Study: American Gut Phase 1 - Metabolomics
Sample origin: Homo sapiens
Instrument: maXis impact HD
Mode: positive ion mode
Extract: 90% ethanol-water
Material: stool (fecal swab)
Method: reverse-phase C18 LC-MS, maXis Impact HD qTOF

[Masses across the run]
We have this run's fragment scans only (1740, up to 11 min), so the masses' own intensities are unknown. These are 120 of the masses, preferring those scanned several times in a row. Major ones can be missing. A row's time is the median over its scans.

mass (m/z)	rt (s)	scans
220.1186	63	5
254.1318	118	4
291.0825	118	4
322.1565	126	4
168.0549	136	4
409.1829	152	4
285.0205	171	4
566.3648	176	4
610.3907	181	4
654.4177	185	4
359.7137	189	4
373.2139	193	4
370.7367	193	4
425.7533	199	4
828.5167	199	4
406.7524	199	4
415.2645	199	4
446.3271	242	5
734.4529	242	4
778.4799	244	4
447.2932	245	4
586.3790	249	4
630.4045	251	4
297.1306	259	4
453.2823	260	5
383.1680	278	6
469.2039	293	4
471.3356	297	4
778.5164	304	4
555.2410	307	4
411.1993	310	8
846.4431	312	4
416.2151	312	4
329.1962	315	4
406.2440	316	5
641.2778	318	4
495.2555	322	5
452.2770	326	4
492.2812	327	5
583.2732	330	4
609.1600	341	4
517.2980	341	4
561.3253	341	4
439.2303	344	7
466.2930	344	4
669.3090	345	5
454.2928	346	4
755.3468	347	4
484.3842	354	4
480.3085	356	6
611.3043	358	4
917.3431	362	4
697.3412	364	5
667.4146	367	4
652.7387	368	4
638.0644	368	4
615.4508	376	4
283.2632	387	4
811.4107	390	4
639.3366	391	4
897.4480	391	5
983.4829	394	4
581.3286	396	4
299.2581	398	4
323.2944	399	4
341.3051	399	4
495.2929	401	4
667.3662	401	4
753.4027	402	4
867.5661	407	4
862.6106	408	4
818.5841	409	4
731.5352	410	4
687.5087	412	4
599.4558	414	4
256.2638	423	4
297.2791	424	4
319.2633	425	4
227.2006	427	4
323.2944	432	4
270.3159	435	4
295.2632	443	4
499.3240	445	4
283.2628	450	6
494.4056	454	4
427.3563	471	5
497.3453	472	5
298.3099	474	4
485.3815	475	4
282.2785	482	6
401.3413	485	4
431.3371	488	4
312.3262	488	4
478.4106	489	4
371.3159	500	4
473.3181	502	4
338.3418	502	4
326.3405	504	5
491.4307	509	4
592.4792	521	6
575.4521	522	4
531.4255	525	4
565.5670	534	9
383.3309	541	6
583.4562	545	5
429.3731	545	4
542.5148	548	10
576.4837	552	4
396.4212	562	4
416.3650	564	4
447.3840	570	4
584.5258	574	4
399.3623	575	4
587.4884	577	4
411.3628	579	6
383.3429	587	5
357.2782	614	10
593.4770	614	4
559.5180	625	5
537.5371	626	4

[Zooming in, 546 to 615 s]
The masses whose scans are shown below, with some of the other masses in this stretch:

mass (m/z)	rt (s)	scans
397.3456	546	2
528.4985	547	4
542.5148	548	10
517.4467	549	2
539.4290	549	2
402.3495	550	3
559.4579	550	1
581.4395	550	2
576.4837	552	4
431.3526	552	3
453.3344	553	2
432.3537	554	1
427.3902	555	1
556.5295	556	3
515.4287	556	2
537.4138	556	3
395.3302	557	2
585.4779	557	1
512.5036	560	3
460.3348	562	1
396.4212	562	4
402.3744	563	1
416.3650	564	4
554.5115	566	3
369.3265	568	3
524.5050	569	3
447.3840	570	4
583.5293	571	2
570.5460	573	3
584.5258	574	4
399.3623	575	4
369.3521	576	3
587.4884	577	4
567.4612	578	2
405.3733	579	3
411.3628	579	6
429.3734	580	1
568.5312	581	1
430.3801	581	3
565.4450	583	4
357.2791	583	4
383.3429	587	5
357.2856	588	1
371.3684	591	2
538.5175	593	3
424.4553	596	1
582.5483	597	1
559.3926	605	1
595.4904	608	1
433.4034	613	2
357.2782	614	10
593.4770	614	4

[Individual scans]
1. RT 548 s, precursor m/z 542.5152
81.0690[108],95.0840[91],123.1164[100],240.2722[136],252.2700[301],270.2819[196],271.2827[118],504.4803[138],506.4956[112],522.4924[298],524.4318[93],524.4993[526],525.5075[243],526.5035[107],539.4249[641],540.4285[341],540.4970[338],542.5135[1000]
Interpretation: The ion is C33H68NO4+.

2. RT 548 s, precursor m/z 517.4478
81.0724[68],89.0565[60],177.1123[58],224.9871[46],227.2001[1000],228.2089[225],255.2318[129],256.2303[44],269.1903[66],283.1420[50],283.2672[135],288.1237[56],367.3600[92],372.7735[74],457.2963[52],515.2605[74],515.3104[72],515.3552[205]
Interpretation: Formula candidates: C30H61O6+, score 0.36.

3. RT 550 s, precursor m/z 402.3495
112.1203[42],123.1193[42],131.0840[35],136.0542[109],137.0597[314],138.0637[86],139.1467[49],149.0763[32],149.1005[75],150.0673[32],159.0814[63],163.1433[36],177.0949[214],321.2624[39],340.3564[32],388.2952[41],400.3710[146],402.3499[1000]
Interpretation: Low-mass fragments fit 163.1433 C7H19N2O2+.

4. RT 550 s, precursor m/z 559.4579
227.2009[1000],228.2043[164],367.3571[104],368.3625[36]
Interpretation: Tentatively CCCCCCCCCCCC(=O)OCCOCCOCCOCCOC(=O)CCCCCCCCCCC or a related isomer (C32H62O7, [M+H]+).
Annotated peaks:
- m/z 367.3571 C24H47O2+
- m/z 227.2009 C14H27O2+

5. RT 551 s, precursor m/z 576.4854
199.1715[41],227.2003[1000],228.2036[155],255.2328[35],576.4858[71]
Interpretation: Comes out with scan 4, and the two masses fit one molecule, C32H62O7, as [M+H]+ there and [M+NH4]+ here. Tentatively CCCCCCCCCCCC(=O)OCCOCCOCCOCCOC(=O)CCCCCCCCCCC or a related isomer (C32H62O7, [M+NH4]+).
Annotated peaks:
- m/z 576.4858 C32H66NO7+ precursor
- m/z 227.2003 C14H27O2+

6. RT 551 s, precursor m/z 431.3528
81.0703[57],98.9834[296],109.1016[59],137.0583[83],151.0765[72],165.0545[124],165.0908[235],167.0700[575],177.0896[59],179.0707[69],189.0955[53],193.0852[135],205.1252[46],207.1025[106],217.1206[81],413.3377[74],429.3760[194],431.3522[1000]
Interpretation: Ion formula probably C28H47O3+. This scan alone may not settle the call.
Annotated peaks:
- m/z 431.3522 C28H47O3+ precursor
- m/z 217.1206 C14H17O2+
- m/z 193.0852 C11H13O3+
- m/z 179.0707 C10H11O3+
- m/z 177.0896 C11H13O2+
- m/z 167.0700 C9H11O3+
- m/z 165.0908 C10H13O2+
- m/z 165.0545 C9H9O3+
- m/z 109.1016 C8H13+
- m/z 81.0703 C6H9+

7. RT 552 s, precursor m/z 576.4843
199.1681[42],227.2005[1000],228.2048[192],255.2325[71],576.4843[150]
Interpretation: Comes out with scan 4, and together they fit one molecule, C32H62O7, as [M+H]+ there and [M+NH4]+ here. Tentatively CCCCCCCCCCCC(=O)OCCOCCOCCOCCOC(=O)CCCCCCCCCCC or a related isomer (C32H62O7, [M+NH4]+).
Annotated peaks:
- m/z 576.4843 C32H66NO7+ precursor
- m/z 255.2325 C16H31O2+
- m/z 227.2005 C14H27O2+
- m/z 199.1681 C12H23O2+

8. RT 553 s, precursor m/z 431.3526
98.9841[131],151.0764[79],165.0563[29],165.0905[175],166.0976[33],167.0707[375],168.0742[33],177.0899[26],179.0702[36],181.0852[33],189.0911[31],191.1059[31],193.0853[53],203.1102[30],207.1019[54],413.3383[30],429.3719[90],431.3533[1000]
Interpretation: Ion formula probably C28H47O3+. This scan alone may not settle the call.
Annotated peaks:
- m/z 431.3533 C28H47O3+ precursor
- m/z 413.3383 C28H45O2+ (loss of H2O)
- m/z 207.1019 C12H15O3+
- m/z 193.0853 C11H13O3+
- m/z 191.1059 C12H15O2+
- m/z 189.0911 C12H13O2+
- m/z 181.0852 C10H13O3+
- m/z 179.0702 C10H11O3+
- m/z 177.0899 C11H13O2+
- m/z 167.0707 C9H11O3+
- m/z 165.0905 C10H13O2+

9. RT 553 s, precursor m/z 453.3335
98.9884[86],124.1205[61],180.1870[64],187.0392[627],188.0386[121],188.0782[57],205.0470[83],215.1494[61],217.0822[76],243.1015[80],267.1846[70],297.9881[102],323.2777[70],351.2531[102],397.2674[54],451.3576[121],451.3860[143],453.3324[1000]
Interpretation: Ion formula probably C30H45O3+. This scan alone may not settle the call.

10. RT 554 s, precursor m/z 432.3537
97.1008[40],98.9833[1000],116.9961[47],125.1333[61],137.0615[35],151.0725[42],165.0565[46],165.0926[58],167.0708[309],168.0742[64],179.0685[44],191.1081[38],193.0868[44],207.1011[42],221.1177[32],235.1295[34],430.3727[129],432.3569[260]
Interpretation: Ion formula probably C28H47O3+. The selected precursor is its M+1 isotope peak.

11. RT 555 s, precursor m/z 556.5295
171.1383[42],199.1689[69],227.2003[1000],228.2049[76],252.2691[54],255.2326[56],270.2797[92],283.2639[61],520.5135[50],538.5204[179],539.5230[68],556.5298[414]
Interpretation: Tentatively the lipid Cer 34:0;O3 (C34H69NO4, [M+H]+).
Annotated peaks:
- m/z 556.5298 C34H70NO4+ precursor
- m/z 538.5204 C34H68NO3+ (loss of H2O)
- m/z 283.2639 C18H35O2+
- m/z 270.2797 C17H36NO+
- m/z 255.2326 C16H31O2+
- m/z 252.2691 C17H34N+
- m/z 227.2003 C14H27O2+
- m/z 199.1689 C12H23O2+
- m/z 171.1383 C10H19O2+

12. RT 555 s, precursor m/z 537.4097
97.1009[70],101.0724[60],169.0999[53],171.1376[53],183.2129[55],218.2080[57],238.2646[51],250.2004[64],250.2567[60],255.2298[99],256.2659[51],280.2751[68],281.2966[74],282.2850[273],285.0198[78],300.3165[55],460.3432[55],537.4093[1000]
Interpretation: Ion formula probably C30H58NaO6+. This ion alone may not settle the call.

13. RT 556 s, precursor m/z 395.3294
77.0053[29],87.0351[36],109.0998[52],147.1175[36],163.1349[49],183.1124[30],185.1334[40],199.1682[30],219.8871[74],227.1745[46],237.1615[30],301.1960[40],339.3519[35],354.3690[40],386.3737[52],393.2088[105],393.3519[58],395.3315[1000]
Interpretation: Low-mass fragments fit 147.1175 C11H15+.

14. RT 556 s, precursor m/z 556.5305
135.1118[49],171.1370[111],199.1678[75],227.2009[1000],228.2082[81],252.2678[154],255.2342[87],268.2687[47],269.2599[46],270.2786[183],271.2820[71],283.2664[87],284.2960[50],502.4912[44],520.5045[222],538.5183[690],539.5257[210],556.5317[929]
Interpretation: Tentatively the lipid Cer 34:0;O3 (C34H69NO4, [M+H]+).
Annotated peaks:
- m/z 556.5317 C34H70NO4+ precursor
- m/z 538.5183 C34H68NO3+ (loss of H2O)
- m/z 520.5045 C34H66NO2+ (loss of 2 H2O)
- m/z 284.2960 C18H38NO+
- m/z 270.2786 C17H36NO+
- m/z 252.2678 C17H34N+
- m/z 227.2009 C14H27O2+
- m/z 199.1678 C12H23O2+
- m/z 171.1370 C10H19O2+

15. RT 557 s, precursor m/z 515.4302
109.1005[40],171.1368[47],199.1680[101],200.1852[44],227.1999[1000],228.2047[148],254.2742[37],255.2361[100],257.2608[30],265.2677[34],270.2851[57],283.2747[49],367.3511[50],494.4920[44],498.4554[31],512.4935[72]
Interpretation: Likely formula C30H58O6 ([M+H]+, ion C30H59O6+). This scan alone may not settle the call.
Annotated peaks:
- m/z 227.1999 C14H27O2+
- m/z 199.1680 C12H23O2+
- m/z 171.1368 C10H19O2+
Chance of each structure for C30H58O6 [M+H]+:
- 2-[2-(2-dodecanoyloxyethoxy)ethoxy]ethyl dodecanoate, CCCCCCCCCCCC(=O)OCCOCCOCCOC(=O)CCCCCCCCCCC: 41%
- other: 59%

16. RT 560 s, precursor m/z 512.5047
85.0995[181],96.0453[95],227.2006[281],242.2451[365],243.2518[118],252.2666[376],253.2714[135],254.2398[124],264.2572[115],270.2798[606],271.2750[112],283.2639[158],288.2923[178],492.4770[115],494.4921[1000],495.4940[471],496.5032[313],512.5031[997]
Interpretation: Likely formula C32H65NO3 ([M+H]+, ion C32H66NO3+).
Annotated peaks:
- m/z 512.5031 C32H66NO3+ precursor
- m/z 494.4921 C32H64NO2+ (loss of H2O)
- m/z 283.2639 C18H35O2+
- m/z 270.2798 C17H36NO+
- m/z 252.2666 C17H34N+
- m/z 227.2006 C14H27O2+

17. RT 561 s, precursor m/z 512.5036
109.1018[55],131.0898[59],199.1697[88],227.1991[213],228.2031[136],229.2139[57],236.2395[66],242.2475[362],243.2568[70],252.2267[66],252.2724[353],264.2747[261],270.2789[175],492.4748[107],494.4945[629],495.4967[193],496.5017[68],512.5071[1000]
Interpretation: Losses from the precursor: H2O to 494.4945. Low-mass fragments fit 109.1018 C8H13+.

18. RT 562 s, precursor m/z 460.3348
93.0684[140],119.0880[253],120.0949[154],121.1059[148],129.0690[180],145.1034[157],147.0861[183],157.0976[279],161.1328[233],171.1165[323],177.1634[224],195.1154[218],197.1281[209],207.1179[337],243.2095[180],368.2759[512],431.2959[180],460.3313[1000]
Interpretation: Low-mass fragments fit 171.1165 C13H15+, 161.1328 C12H17+, 129.0690 C10H9+.

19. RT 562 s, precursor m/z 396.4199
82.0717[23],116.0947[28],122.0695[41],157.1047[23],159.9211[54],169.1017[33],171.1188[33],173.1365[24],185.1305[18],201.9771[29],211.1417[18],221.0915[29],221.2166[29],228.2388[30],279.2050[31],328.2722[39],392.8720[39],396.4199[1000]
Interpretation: Ion formula probably C26H54NO+. This scan alone may not settle the call.

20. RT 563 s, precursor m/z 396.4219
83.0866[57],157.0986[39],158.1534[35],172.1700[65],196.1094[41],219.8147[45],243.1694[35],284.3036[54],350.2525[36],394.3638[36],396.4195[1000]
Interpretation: Ion formula probably C26H54NO+. This scan alone may not settle the call.

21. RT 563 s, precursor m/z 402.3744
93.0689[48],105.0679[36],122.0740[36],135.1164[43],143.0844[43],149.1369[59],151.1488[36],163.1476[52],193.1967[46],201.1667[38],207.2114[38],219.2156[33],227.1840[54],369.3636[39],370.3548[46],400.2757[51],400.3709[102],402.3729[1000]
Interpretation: Ion formula probably C27H48NO+. This scan alone may not settle the call.

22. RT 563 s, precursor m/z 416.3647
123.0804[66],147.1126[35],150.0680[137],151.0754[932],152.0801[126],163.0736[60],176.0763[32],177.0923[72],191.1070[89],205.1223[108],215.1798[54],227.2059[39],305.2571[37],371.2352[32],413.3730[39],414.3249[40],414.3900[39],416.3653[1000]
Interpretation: Formula candidates: C24H51NO2P+, score 0.12.

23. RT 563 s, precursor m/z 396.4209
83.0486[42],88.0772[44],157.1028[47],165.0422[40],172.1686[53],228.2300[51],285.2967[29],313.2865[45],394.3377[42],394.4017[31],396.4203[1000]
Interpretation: Ion formula probably C26H54NO+.

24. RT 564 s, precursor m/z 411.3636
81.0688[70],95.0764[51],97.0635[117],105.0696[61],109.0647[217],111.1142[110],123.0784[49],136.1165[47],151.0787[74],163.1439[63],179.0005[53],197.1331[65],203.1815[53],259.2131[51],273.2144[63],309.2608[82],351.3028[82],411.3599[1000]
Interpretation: Ion formula probably C29H47O+. This scan alone may not settle the call.

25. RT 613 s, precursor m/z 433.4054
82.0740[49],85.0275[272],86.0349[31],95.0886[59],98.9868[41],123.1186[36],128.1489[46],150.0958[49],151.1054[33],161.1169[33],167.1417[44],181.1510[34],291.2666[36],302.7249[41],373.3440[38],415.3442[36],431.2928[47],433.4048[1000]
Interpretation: Low-mass fragments fit 85.0275 C4H5O2+. Formula candidates: C29H53O2+, score 0.22.

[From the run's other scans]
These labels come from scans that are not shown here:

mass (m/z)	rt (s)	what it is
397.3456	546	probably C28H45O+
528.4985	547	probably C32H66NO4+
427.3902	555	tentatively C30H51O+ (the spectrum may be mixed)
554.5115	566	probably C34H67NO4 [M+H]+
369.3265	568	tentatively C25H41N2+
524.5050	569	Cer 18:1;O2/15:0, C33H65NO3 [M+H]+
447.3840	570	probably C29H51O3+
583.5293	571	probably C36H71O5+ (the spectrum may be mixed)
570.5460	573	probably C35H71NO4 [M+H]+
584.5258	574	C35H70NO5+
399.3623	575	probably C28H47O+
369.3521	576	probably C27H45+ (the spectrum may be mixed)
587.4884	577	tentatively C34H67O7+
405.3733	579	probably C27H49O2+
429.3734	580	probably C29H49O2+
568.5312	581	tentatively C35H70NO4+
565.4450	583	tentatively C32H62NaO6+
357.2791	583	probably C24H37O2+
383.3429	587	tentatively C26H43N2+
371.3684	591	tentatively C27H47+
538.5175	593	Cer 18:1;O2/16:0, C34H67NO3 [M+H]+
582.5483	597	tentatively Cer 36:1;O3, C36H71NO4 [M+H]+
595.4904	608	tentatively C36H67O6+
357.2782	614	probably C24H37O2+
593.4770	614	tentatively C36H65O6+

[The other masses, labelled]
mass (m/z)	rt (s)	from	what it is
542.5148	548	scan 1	probably C33H68NO4+
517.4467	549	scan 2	not assigned
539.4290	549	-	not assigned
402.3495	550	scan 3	not assigned
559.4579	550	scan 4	tentatively CCCCCCCCCCCC(=O)OCCOCCOCCOCCOC(=O)CCCCCCCCCCC or an isomer, C32H62O7 [M+H]+, usually a lab contaminant
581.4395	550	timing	probably [M+Na]+ of the molecule that gives 559.4579 (C32H62O7), usually a lab contaminant
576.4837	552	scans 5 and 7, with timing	probably [M+NH4]+ of the molecule that gives 559.4579 (C32H62O7), usually a lab contaminant
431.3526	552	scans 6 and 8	tentatively C28H47O3+
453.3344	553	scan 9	tentatively C30H45O3+
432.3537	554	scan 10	perhaps an isotope peak of C28H47O3+
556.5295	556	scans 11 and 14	tentatively Cer 34:0;O3, C34H69NO4 [M+H]+
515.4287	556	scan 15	probably C30H58O6 [M+H]+
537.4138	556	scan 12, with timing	probably [M+Na]+ of the molecule that gives 515.4287 (C30H58O6)
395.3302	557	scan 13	not assigned
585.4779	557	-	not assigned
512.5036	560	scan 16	probably C32H65NO3 [M+H]+
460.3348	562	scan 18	not assigned
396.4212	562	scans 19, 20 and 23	tentatively C26H54NO+
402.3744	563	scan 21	tentatively C27H48NO+
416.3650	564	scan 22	not assigned
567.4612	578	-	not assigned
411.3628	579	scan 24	tentatively C29H47O+
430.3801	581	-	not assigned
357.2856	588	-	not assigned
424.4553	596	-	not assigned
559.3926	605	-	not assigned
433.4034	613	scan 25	not assigned

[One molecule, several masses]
- At 550 s, 3 masses probably come from one molecule, tentatively CCCCCCCCCCCC(=O)OCCOCCOCCOCCOC(=O)CCCCCCCCCCC or an isomer (C32H62O7), usually a lab contaminant: 559.4579 [M+H]+, 581.4395 [M+Na]+ and 576.4837 [M+NH4]+.
- At 556 s, 2 masses probably come from one molecule, C30H58O6: 515.4287 [M+H]+ and 537.4138 [M+Na]+.